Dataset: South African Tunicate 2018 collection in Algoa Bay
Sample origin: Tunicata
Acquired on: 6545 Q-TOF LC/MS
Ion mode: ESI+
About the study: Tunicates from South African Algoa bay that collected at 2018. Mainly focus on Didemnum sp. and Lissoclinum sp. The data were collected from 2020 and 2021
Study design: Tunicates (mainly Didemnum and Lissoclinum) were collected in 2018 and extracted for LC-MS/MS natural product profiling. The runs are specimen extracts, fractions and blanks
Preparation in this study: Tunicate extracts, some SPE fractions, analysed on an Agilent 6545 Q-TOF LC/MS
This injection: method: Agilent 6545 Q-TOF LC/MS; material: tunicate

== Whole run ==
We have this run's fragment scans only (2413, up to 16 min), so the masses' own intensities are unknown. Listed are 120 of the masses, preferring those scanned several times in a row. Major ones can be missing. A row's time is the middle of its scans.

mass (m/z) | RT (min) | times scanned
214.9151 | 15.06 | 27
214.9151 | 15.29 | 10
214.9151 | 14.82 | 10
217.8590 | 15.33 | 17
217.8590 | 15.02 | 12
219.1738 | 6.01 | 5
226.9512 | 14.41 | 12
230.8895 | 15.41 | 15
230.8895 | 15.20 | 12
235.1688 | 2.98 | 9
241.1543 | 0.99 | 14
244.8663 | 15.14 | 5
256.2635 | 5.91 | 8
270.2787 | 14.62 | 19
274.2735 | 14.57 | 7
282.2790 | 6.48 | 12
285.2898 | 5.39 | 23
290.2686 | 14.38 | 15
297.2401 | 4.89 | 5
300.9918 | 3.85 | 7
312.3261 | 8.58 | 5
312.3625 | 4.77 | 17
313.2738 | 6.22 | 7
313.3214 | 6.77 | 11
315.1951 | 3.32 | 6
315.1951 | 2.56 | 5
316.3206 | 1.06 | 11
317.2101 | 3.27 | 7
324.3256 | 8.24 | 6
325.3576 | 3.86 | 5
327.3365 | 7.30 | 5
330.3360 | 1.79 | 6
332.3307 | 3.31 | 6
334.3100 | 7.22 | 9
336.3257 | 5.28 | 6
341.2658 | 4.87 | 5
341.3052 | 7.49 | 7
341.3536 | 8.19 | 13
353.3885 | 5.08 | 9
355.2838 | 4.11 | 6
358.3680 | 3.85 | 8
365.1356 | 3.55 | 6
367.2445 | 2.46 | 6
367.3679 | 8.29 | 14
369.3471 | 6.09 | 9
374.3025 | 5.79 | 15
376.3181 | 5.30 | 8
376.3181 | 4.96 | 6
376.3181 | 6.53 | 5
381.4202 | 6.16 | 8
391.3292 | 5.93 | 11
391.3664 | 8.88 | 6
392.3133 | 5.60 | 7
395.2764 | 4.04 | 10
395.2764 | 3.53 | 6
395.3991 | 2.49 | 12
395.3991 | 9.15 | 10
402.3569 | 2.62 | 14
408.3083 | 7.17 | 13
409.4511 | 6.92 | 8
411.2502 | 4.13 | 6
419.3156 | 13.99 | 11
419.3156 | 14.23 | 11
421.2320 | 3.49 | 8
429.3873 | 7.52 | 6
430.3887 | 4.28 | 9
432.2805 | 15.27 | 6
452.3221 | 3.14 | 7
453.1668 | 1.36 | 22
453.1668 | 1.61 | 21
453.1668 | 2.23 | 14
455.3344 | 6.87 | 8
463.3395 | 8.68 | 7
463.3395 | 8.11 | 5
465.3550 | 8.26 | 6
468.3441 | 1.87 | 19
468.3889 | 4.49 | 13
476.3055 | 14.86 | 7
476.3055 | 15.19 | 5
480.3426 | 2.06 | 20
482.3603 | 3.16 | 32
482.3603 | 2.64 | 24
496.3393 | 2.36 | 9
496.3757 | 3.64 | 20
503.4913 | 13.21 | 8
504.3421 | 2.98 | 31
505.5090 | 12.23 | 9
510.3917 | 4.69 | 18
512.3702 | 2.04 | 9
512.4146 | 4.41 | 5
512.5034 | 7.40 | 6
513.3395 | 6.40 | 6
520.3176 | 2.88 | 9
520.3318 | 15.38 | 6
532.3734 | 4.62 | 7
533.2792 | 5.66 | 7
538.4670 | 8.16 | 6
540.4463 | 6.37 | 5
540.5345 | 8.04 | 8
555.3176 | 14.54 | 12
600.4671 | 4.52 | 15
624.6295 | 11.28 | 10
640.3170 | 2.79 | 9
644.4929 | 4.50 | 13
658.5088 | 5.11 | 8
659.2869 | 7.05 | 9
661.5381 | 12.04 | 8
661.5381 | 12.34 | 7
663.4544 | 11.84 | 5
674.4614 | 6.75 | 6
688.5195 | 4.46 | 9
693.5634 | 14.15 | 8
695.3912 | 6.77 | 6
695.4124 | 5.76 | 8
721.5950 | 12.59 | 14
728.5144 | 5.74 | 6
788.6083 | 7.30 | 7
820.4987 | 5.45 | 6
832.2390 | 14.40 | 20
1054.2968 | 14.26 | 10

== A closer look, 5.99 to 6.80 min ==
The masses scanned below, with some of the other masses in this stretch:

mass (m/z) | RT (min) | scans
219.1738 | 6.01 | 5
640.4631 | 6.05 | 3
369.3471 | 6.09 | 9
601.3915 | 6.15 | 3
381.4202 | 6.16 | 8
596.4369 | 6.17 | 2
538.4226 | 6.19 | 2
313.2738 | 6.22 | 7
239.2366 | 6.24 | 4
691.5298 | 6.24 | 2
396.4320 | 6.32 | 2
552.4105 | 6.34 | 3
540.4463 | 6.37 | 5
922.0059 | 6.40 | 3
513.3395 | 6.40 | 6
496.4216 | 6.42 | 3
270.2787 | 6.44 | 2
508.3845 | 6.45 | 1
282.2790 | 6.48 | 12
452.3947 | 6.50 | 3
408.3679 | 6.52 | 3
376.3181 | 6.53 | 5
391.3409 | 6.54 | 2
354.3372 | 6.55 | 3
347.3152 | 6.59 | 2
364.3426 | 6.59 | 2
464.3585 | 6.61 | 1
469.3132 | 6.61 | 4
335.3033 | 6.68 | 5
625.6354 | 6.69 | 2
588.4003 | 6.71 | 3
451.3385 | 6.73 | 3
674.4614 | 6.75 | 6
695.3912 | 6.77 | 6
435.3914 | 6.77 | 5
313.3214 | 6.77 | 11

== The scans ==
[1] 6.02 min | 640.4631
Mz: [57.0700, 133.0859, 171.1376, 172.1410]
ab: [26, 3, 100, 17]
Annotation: Ion C32H66NO11+, likely [M+NH4]+ of C32H62O11; structure open.
Ranked candidates for C32H62O11 [M+NH4]+:
- CCCCC(CC)C(=O)OCCOCCOCCOCCOCCOCCOCCOCCOC(=O)C(CC)CCCC, p=31%
- CCCCCCCC(=O)OCCOCCOCCOCCOCCOCCOCCOCCOC(=O)CCCCCCC, p=5%
- CCCCCCCC(=O)OCCOCCOCCOCCOCCOCCOCCOCCOC(=O)C(CC)CCCC, p=4%
- other, p=60%
Peaks:
- m/z 57.0700 C4H9+
- m/z 171.1376 C10H19O2+

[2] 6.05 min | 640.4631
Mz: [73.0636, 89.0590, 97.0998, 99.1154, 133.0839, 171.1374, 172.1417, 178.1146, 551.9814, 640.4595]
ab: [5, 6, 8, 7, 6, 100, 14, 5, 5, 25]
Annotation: Ion C32H66NO11+, likely [M+NH4]+ of C32H62O11; structure open. A better scan would help confirm this.
Ranked candidates for C32H62O11 [M+NH4]+:
- CCCCC(CC)C(=O)OCCOCCOCCOCCOCCOCCOCCOCCOC(=O)C(CC)CCCC, p=43%
- CCCCCCCC(=O)OCCOCCOCCOCCOCCOCCOCCOCCOC(=O)C(CC)CCCC, p=5%
- other, p=52%
Peaks:
- m/z 89.0590 C4H9O2+
- m/z 171.1374 C10H19O2+
- m/z 640.4595 precursor

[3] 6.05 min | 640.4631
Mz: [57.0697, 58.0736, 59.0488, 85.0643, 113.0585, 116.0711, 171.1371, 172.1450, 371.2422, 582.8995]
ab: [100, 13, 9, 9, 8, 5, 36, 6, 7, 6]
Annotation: Ion formula probably C32H66NO11+.
Ranked candidates:
- CCCCCCCCCCCCCCCCCC(=O)N(COCC(O)COCC(O)CO)COCC(O)COCC(O)CO as [M+H]+, p=17%
- CCCCCCCC(=O)OCCOCCOCCOCCOCCOCCOCCOCCOC(=O)C(CC)CCCC as [M+NH4]+, p=9%
- CCCCC(CC)C(=O)OCCOCCOCCOCCOCCOCCOCCOCCOC(=O)C(CC)CCCC as [M+NH4]+, p=3%
- other, p=71%
Peaks:
- m/z 57.0697 C4H9+
- m/z 59.0488 C3H7O+
- m/z 85.0643 C5H9O+
- m/z 171.1371 C10H19O2+

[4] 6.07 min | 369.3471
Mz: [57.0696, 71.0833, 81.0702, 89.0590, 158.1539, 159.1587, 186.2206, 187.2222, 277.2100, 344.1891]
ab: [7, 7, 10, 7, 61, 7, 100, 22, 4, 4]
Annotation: Ion formula probably C22H45N2O2+.
Peaks:
- m/z 57.0696 C4H9+
- m/z 81.0702 C6H9+
- m/z 158.1539 C9H20NO+
- m/z 186.2206 C12H28N+

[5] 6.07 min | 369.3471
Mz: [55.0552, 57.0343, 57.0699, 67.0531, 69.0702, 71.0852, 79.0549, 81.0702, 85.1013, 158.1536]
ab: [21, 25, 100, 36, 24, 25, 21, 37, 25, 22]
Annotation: Small ions: 85.1013 C6H13+, 81.0702 C6H9+, 79.0549 C6H7+, 71.0852 C5H11+, 69.0702 C5H9+, 57.0699 C4H9+, 57.0343 C3H5O+. No formula scored well. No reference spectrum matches.

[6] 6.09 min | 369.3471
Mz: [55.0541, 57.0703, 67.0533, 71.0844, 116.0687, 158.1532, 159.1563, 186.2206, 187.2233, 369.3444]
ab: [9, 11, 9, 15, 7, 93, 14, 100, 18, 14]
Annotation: Ranked ion formulas (unconfirmed): C22H45N2O2+, score 0.51. Top candidate: [M+H]+ of C22H44N2O2. Under C22H45N2O2+: fragments: 186.2206 C12H28N+, 158.1532 C9H20NO+, 71.0844 C5H11+, 67.0533 C5H7+, 57.0703 C4H9+, 55.0541 C4H7+. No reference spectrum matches.

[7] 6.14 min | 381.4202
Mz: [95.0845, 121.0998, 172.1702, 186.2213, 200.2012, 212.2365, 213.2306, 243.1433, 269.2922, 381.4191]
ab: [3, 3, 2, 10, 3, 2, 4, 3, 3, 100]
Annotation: Ion formula probably C25H53N2+. A better scan would help confirm this.

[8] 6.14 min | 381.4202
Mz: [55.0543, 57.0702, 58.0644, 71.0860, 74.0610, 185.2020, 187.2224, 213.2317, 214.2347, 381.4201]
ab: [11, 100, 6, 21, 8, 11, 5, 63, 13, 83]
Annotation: Ion C25H53N2+, likely [M+H]+ of C25H52N2; structure open. Likely class: Organonitrogen compounds.
Ranked candidates for C25H52N2 [M+H]+:
- N,N'-didodecylmethanimidamide, CCCCCCCCCCCCN=CNCCCCCCCCCCCC, p=43%
- N,N-didodecylmethanimidamide, CCCCCCCCCCCCN(C=N)CCCCCCCCCCCC, p=5%
- other, p=52%
Peaks:
- m/z 55.0543 C4H7+
- m/z 57.0702 C4H9+
- m/z 58.0644 C3H8N+
- m/z 71.0860 C5H11+
- m/z 185.2020 C11H25N2+
- m/z 213.2317 C13H29N2+
- m/z 381.4201 precursor

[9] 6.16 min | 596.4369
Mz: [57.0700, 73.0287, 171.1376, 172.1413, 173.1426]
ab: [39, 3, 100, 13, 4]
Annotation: Ion C30H62NO10+, likely [M+NH4]+ of C30H58O10; structure open.
Ranked candidates for C30H58O10 [M+NH4]+:
- CCCCC(CC)C(=O)OCCOCCOCCOCCOCCOCCOCCOC(=O)C(CC)CCCC, p=31%
- other, p=69%
Peaks:
- m/z 57.0700 C4H9+
- m/z 171.1376 C10H19O2+

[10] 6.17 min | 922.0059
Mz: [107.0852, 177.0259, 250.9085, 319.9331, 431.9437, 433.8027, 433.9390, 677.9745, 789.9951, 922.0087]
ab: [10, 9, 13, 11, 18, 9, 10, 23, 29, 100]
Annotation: Small ions: 107.0852 C8H11+. No formula scored well. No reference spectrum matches.

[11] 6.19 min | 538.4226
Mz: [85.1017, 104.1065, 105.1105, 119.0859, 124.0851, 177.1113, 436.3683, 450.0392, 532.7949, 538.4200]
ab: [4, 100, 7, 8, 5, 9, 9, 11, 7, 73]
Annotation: Tentatively the lipid LPC O-20:0 (C28H60NO6P, [M+H]+).
Peaks:
- m/z 85.1017 C6H13+
- m/z 104.1065 C5H14NO+
- m/z 119.0859 C9H11+
- m/z 538.4200 precursor

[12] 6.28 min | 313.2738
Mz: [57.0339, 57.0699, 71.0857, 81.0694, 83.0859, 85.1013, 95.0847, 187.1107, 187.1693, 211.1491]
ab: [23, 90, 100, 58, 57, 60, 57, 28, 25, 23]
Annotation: Likely the lipid MG 16:0 (C19H38O4, [M+H-H2O]+).
Peaks:
- m/z 57.0339 C3H5O+
- m/z 57.0699 C4H9+
- m/z 71.0857 C5H11+
- m/z 81.0694 C6H9+
- m/z 83.0859 C6H11+
- m/z 85.1013 C6H13+
- m/z 95.0847 C7H11+
- m/z 187.1693 C11H23O2+

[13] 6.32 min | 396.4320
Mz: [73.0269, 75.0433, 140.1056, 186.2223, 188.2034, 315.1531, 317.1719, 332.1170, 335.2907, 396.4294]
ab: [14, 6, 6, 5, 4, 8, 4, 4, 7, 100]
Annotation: Small ions: 75.0433 C3H7O2+. No formula scored well. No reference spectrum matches.

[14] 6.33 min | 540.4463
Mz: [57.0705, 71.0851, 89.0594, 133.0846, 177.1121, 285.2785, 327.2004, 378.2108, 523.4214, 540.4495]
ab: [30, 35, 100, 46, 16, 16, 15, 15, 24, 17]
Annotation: Ion C28H62NO8+, likely [M+NH4]+ of C28H58O8; structure open. Likely class: Organooxygen compounds.
Ranked candidates for C28H58O8 [M+NH4]+:
- CCCCCCCCCCCCCCOCCOCCOCCOCCOCCOCCOCCO, p=47%
- CCCCCCCOCCOCCOCCOCCOCCOCCOCCOCCCCCCC, p=6%
- other, p=47%
Peaks:
- m/z 57.0705 C4H9+
- m/z 71.0851 C5H11+
- m/z 285.2785 C18H37O2+
- m/z 327.2004 C14H31O8+
- m/z 523.4214 C28H59O8+ loss of NH3
- m/z 540.4495 precursor

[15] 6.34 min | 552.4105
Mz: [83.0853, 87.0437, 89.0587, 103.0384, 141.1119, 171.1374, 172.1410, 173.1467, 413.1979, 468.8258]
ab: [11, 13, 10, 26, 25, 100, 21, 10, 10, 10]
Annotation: Ion formula probably C28H58NO9+.
Peaks:
- m/z 83.0853 C6H11+
- m/z 87.0437 C4H7O2+
- m/z 89.0587 C4H9O2+
- m/z 103.0384 C4H7O3+
- m/z 171.1374 C10H19O2+

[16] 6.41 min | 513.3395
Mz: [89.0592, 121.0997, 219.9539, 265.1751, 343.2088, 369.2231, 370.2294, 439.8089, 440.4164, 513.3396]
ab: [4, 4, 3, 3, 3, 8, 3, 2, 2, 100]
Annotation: Ion formula probably C26H50NaO8+.

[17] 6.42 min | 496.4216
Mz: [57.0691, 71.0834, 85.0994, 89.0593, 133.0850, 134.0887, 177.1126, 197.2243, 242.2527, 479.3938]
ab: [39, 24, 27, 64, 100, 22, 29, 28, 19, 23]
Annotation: Ion C26H58NO7+, likely [M+NH4]+ of C26H54O7; structure open.
Ranked candidates for C26H54O7 [M+NH4]+:
- 3,6,9,12,15,18-Hexaoxadotriacontan-1-ol, CCCCCCCCCCCCCCOCCOCCOCCOCCOCCOCCO, p=38%
- CCCCCCCCOCCOCCOCCOCCOCCOCCOCCCCCC, p=4%
- CC(C)(C)OCCCCCCCCCCCCOCCOCCOCCOCCOCCO, p=3%
- other, p=55%
Peaks:
- m/z 57.0691 C4H9+
- m/z 479.3938 C26H55O7+ loss of NH3

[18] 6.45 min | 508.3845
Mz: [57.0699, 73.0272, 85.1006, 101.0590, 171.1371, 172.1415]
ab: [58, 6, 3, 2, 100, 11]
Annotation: Ion C26H54NO8+, likely [M+NH4]+ of C26H50O8; structure open.
Ranked candidates for C26H50O8 [M+NH4]+:
- CCCCC(CC)C(=O)OCCOCCOCCOCCOCCOC(=O)C(CC)CCCC, p=46%
- CCCCCCCC(=O)OCCOCCOCCOCCOCCOC(=O)C(CC)CCCC, p=3%
- other, p=51%
Peaks:
- m/z 57.0699 C4H9+
- m/z 171.1371 C10H19O2+

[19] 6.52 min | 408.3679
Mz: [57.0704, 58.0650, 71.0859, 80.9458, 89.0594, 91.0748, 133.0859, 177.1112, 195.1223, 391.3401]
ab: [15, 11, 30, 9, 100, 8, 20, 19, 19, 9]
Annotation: Ion C22H50NO5+, likely [M+NH4]+ of C22H46O5; structure open. Likely class: Organooxygen compounds.
Ranked candidates for C22H46O5 [M+NH4]+:
- 2-[2-[2-(2-tetradecoxyethoxy)ethoxy]ethoxy]ethanol, CCCCCCCCCCCCCCOCCOCCOCCOCCO, p=52%
- other, p=48%
Peaks:
- m/z 57.0704 C4H9+
- m/z 71.0859 C5H11+
- m/z 91.0748 C4H11O2+
- m/z 195.1223 C8H19O5+
- m/z 391.3401 C22H47O5+ loss of NH3

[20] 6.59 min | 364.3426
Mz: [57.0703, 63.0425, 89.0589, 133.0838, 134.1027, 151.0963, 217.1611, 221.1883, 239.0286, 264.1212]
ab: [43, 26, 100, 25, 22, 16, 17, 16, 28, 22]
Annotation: Ion formula probably C20H46NO4+. Much of the strong signal is not assigned to this ion.

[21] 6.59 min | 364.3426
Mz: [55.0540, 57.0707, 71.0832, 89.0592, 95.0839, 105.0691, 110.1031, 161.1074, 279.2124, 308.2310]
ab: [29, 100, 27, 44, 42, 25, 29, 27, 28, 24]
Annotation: Ion formula probably C20H46NO4+. This ion alone may not settle the call.
Peaks:
- m/z 55.0540 C4H7+
- m/z 57.0707 C4H9+
- m/z 105.0691 C8H9+

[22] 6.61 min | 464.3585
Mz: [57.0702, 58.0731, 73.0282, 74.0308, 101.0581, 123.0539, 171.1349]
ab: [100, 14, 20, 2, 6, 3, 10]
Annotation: Likely Tetraethylene glycol di(2-ethylhexanoate), CCCCC(CC)C(=O)OCCOCCOCCOCCOC(=O)C(CC)CCCC (C24H46O7, [M+NH4]+). Likely class: Fatty Acyls. A better scan would help confirm this.
Ranked candidates for C24H46O7 [M+NH4]+:
- Tetraethylene glycol di(2-ethylhexanoate), CCCCC(CC)C(=O)OCCOCCOCCOCCOC(=O)C(CC)CCCC, p=85%
- other, p=15%
Peaks:
- m/z 57.0702 C4H9+ (piece *CCCC)
- m/z 73.0282 C3H5O2+

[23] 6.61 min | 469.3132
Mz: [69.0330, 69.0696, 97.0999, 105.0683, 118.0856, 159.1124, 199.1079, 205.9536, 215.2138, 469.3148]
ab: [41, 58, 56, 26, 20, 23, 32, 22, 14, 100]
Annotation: Elutes with scan 22, and the two masses fit one molecule, C24H46O7, as [M+NH4]+ there and [M+Na]+ here. So this ion is probably C24H46NaO7+.

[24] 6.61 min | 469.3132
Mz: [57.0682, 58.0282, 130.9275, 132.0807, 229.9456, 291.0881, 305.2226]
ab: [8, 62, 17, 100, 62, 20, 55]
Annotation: Appears at about the same time as scan 22, and together they fit one molecule, C24H46O7, as [M+NH4]+ there and [M+Na]+ here. That would make the ion C24H46NaO7+.

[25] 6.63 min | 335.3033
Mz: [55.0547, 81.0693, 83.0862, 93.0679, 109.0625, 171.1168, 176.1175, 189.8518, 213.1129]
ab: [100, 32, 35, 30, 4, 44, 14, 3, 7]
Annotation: Ion formula probably C19H40N2NaO+. This ion alone may not settle the call.
Peaks:
- m/z 55.0547 C4H7+
- m/z 81.0693 C6H9+
- m/z 83.0862 C6H11+
- m/z 109.0625 C5H10NaO+

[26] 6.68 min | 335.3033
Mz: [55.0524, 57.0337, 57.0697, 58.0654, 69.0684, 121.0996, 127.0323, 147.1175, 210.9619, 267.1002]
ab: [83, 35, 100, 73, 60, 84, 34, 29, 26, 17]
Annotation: Ion C19H40N2NaO+, likely [M+Na]+ of C19H40N2O; structure open. This ion alone may not settle the call.
Peaks:
- m/z 57.0337 C3H5O+
- m/z 57.0697 C4H9+
- m/z 58.0654 C3H8N+
- m/z 147.1175 C11H15+

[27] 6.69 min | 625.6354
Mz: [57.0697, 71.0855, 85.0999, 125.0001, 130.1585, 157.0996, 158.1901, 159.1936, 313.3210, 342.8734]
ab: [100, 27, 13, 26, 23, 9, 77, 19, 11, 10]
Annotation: Ion C38H81N4O2+, likely [2M+H]+ of C19H40N2O; structure open. This ion alone may not settle the call.
Peaks:
- m/z 57.0697 C4H9+
- m/z 71.0855 C5H11+
- m/z 130.1585 C8H20N+
- m/z 158.1901 C10H24N+
- m/z 313.3210 C19H41N2O+

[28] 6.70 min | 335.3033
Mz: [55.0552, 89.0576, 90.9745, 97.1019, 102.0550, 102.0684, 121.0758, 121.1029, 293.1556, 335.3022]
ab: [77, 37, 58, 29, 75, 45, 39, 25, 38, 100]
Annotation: Ion formula probably C19H40N2NaO+. This ion alone may not settle the call. Much of the strong signal is not assigned to this ion.

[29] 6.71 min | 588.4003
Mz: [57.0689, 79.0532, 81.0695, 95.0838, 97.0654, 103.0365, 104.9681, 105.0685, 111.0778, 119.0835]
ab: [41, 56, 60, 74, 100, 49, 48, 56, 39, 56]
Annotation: Ion formula probably C31H59NO7P+. A better scan would help confirm this.

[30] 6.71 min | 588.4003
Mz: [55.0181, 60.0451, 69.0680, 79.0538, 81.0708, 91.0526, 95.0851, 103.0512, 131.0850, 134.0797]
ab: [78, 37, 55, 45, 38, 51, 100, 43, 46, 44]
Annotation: Tentatively the lipid LPC 21:0 (C29H60NO7P, [M+Na]+). A better scan would help confirm this.
Peaks:
- m/z 55.0181 C3H3O+
- m/z 60.0451 C2H6NO+
- m/z 79.0538 C6H7+
- m/z 95.0851 C7H11+
- m/z 131.0850 C10H11+

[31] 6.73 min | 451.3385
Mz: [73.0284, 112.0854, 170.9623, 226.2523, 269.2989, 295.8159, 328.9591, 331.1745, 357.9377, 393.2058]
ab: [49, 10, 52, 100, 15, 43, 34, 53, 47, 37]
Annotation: Ion formula probably C25H48NaO5+. A better scan would help confirm this. Much of the strong signal is not assigned to this ion.

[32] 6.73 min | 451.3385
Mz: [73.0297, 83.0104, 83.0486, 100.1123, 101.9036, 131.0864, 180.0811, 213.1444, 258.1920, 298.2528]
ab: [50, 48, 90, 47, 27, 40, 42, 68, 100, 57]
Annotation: Ion formula probably C25H48NaO5+. A better scan would help confirm this.

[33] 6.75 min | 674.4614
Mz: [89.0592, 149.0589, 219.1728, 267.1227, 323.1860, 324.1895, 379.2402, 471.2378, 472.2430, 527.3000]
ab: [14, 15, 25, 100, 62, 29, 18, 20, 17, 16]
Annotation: Likely CC(C)(C)c1cc(CCC(=O)OCC(CO)(CO)COC(=O)CCc2cc(C(C)(C)C)c(O)c(C(C)(C)C)c2)cc(C(C)(C)C)c1O (C39H60O8, [M+NH4]+).
Ranked candidates for C39H60O8 [M+NH4]+:
- CC(C)(C)c1cc(CCC(=O)OCC(CO)(CO)COC(=O)CCc2cc(C(C)(C)C)c(O)c(C(C)(C)C)c2)cc(C(C)(C)C)c1O, p=74%
- other, p=26%
Peaks:
- m/z 149.0589 C9H9O2+
- m/z 267.1227 C14H19O5+
- m/z 323.1860 C18H27O5+
- m/z 472.2430 C27H36O7+•

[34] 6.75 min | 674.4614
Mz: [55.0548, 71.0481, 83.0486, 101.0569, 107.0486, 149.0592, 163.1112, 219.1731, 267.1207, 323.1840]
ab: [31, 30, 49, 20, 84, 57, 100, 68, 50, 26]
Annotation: [M+NH4]+ of C39H60O8; best candidate, uncertain: CC(C)(C)c1cc(CCC(=O)OCC(CO)(CO)COC(=O)CCc2cc(C(C)(C)C)c(O)c(C(C)(C)C)c2)cc(C(C)(C)C)c1O. Likely class: Benzene and substituted derivatives.
Ranked candidates for C39H60O8 [M+NH4]+:
- CC(C)(C)c1cc(CCC(=O)OCC(CO)(CO)COC(=O)CCc2cc(C(C)(C)C)c(O)c(C(C)(C)C)c2)cc(C(C)(C)C)c1O, p=59%
- CC(C)(C)c1cc(CCC(=O)OCC(C)(COC(=O)CCc2cc(C(C)(C)C)c(O)c(C(C)(C)C)c2)C(O)O)cc(C(C)(C)C)c1O, p=3%
- other, p=38%
Peaks:
- m/z 55.0548 C4H7+
- m/z 71.0481 C4H7O+
- m/z 83.0486 C5H7O+
- m/z 107.0486 C7H7O+
- m/z 149.0592 C9H9O2+
- m/z 163.1112 C11H15O+
- m/z 219.1731 C15H23O+
- m/z 323.1840 C18H27O5+

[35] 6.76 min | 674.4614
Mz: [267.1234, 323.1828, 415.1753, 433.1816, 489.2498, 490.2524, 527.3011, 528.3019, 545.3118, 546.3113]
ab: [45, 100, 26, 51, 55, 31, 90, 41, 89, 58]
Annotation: Ion formula C39H64NO8+; adduct and structure open. A better scan would help confirm this.

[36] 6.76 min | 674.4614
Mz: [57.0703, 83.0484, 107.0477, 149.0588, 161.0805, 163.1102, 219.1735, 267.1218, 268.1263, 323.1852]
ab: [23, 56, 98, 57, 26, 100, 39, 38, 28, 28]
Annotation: Ion formula C39H64NO8+; adduct and structure open. A better scan would help confirm this.

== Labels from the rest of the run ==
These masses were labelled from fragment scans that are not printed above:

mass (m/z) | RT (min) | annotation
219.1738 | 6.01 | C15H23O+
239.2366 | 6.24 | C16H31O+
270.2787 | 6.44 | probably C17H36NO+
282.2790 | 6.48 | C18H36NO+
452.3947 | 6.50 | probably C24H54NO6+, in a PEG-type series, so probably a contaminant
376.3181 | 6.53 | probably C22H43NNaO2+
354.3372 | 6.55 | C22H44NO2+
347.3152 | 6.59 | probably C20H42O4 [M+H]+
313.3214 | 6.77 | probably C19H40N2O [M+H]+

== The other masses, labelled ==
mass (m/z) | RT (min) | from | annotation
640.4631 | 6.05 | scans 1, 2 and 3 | probably C32H62O11 [M+NH4]+, in a PEG-type series, so probably a contaminant
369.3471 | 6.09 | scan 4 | tentatively C22H45N2O2+
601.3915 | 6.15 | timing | probably [M+Na]+ of the molecule that gives 596.4369 (C30H58O10), in a PEG-type series, so probably a contaminant
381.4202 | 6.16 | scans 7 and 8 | probably C25H52N2 [M+H]+
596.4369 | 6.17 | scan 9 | probably C30H58O10 [M+NH4]+, in a PEG-type series, so probably a contaminant
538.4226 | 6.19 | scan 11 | tentatively LPC O-20:0, C28H60NO6P [M+H]+
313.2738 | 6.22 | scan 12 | likely MG 16:0, C19H38O4 [M+H-H2O]+
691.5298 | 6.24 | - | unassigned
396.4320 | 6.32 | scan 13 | unassigned
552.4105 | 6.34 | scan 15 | tentatively C28H58NO9+, in a PEG-type series, so probably a contaminant
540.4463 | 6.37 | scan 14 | probably C28H58O8 [M+NH4]+, in a PEG-type series, so probably a contaminant
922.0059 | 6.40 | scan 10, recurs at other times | unassigned (perhaps background, or a peak's tail)
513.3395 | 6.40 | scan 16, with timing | probably [M+Na]+ of the molecule that gives 508.3845 (C26H50O8), in a PEG-type series, so probably a contaminant
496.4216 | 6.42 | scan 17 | probably C26H54O7 [M+NH4]+, in a PEG-type series, so probably a contaminant
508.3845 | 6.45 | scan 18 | probably C26H50O8 [M+NH4]+, in a PEG-type series, so probably a contaminant
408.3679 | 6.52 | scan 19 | probably C22H46O5 [M+NH4]+, in a PEG-type series, so probably a contaminant
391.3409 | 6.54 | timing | probably [M+H]+ of the molecule that gives 408.3679 (C22H46O5), in a PEG-type series, so probably a contaminant
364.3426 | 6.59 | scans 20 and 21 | tentatively C20H46NO4+ (the spectrum may be mixed), in a PEG-type series, so probably a contaminant
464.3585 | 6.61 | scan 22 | likely Tetraethylene glycol di(2-ethylhexanoate), C24H46O7 [M+NH4]+, usually a lab contaminant
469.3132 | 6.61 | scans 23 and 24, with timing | probably [M+Na]+ of the molecule that gives 464.3585 (likely Tetraethylene glycol di(2-ethylhexanoate)), usually a lab contaminant
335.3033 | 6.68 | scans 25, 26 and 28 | probably C19H40N2O [M+Na]+
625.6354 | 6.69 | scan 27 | probably C19H40N2O [2M+H]+
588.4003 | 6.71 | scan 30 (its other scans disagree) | tentatively LPC 21:0, C29H60NO7P [M+Na]+
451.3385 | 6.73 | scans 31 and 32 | tentatively C25H48NaO5+ (the spectrum may be mixed)
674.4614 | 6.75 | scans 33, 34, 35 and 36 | likely CC(C)(C)c1cc(CCC(=O)OCC(CO)(CO)COC(=O)CCc2cc(C(C)(C)C)c(O)c(C(C)(C)C)c2)cc(C(C)(C)C)c1O, C39H60O8 [M+NH4]+, usually a lab contaminant
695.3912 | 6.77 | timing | probably [M+K]+ of the molecule that gives 674.4614 (C39H60O8), usually a lab contaminant
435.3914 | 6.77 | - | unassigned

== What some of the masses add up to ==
- At 6.17 min, 2 masses probably come from one molecule, C30H58O10, in a PEG-type series, so probably a contaminant: 596.4369 [M+NH4]+ and 601.3915 [M+Na]+.
- At 6.45 min, 2 masses probably come from one molecule, C26H50O8, in a PEG-type series, so probably a contaminant: 508.3845 [M+NH4]+ and 513.3395 [M+Na]+.
- At 6.52 min, 2 masses probably come from one molecule, C22H46O5, in a PEG-type series, so probably a contaminant: 408.3679 [M+NH4]+ and 391.3409 [M+H]+.
- At 6.61 min, 2 masses probably come from one molecule, likely Tetraethylene glycol di(2-ethylhexanoate) (C24H46O7), usually a lab contaminant: 464.3585 [M+NH4]+ and 469.3132 [M+Na]+.
- At 6.75 min, 2 masses probably come from one molecule, likely CC(C)(C)c1cc(CCC(=O)OCC(CO)(CO)COC(=O)CCc2cc(C(C)(C)C)c(O)c(C(C)(C)C)c2)cc(C(C)(C)C)c1O (C39H60O8), usually a lab contaminant: 674.4614 [M+NH4]+ and 695.3912 [M+K]+.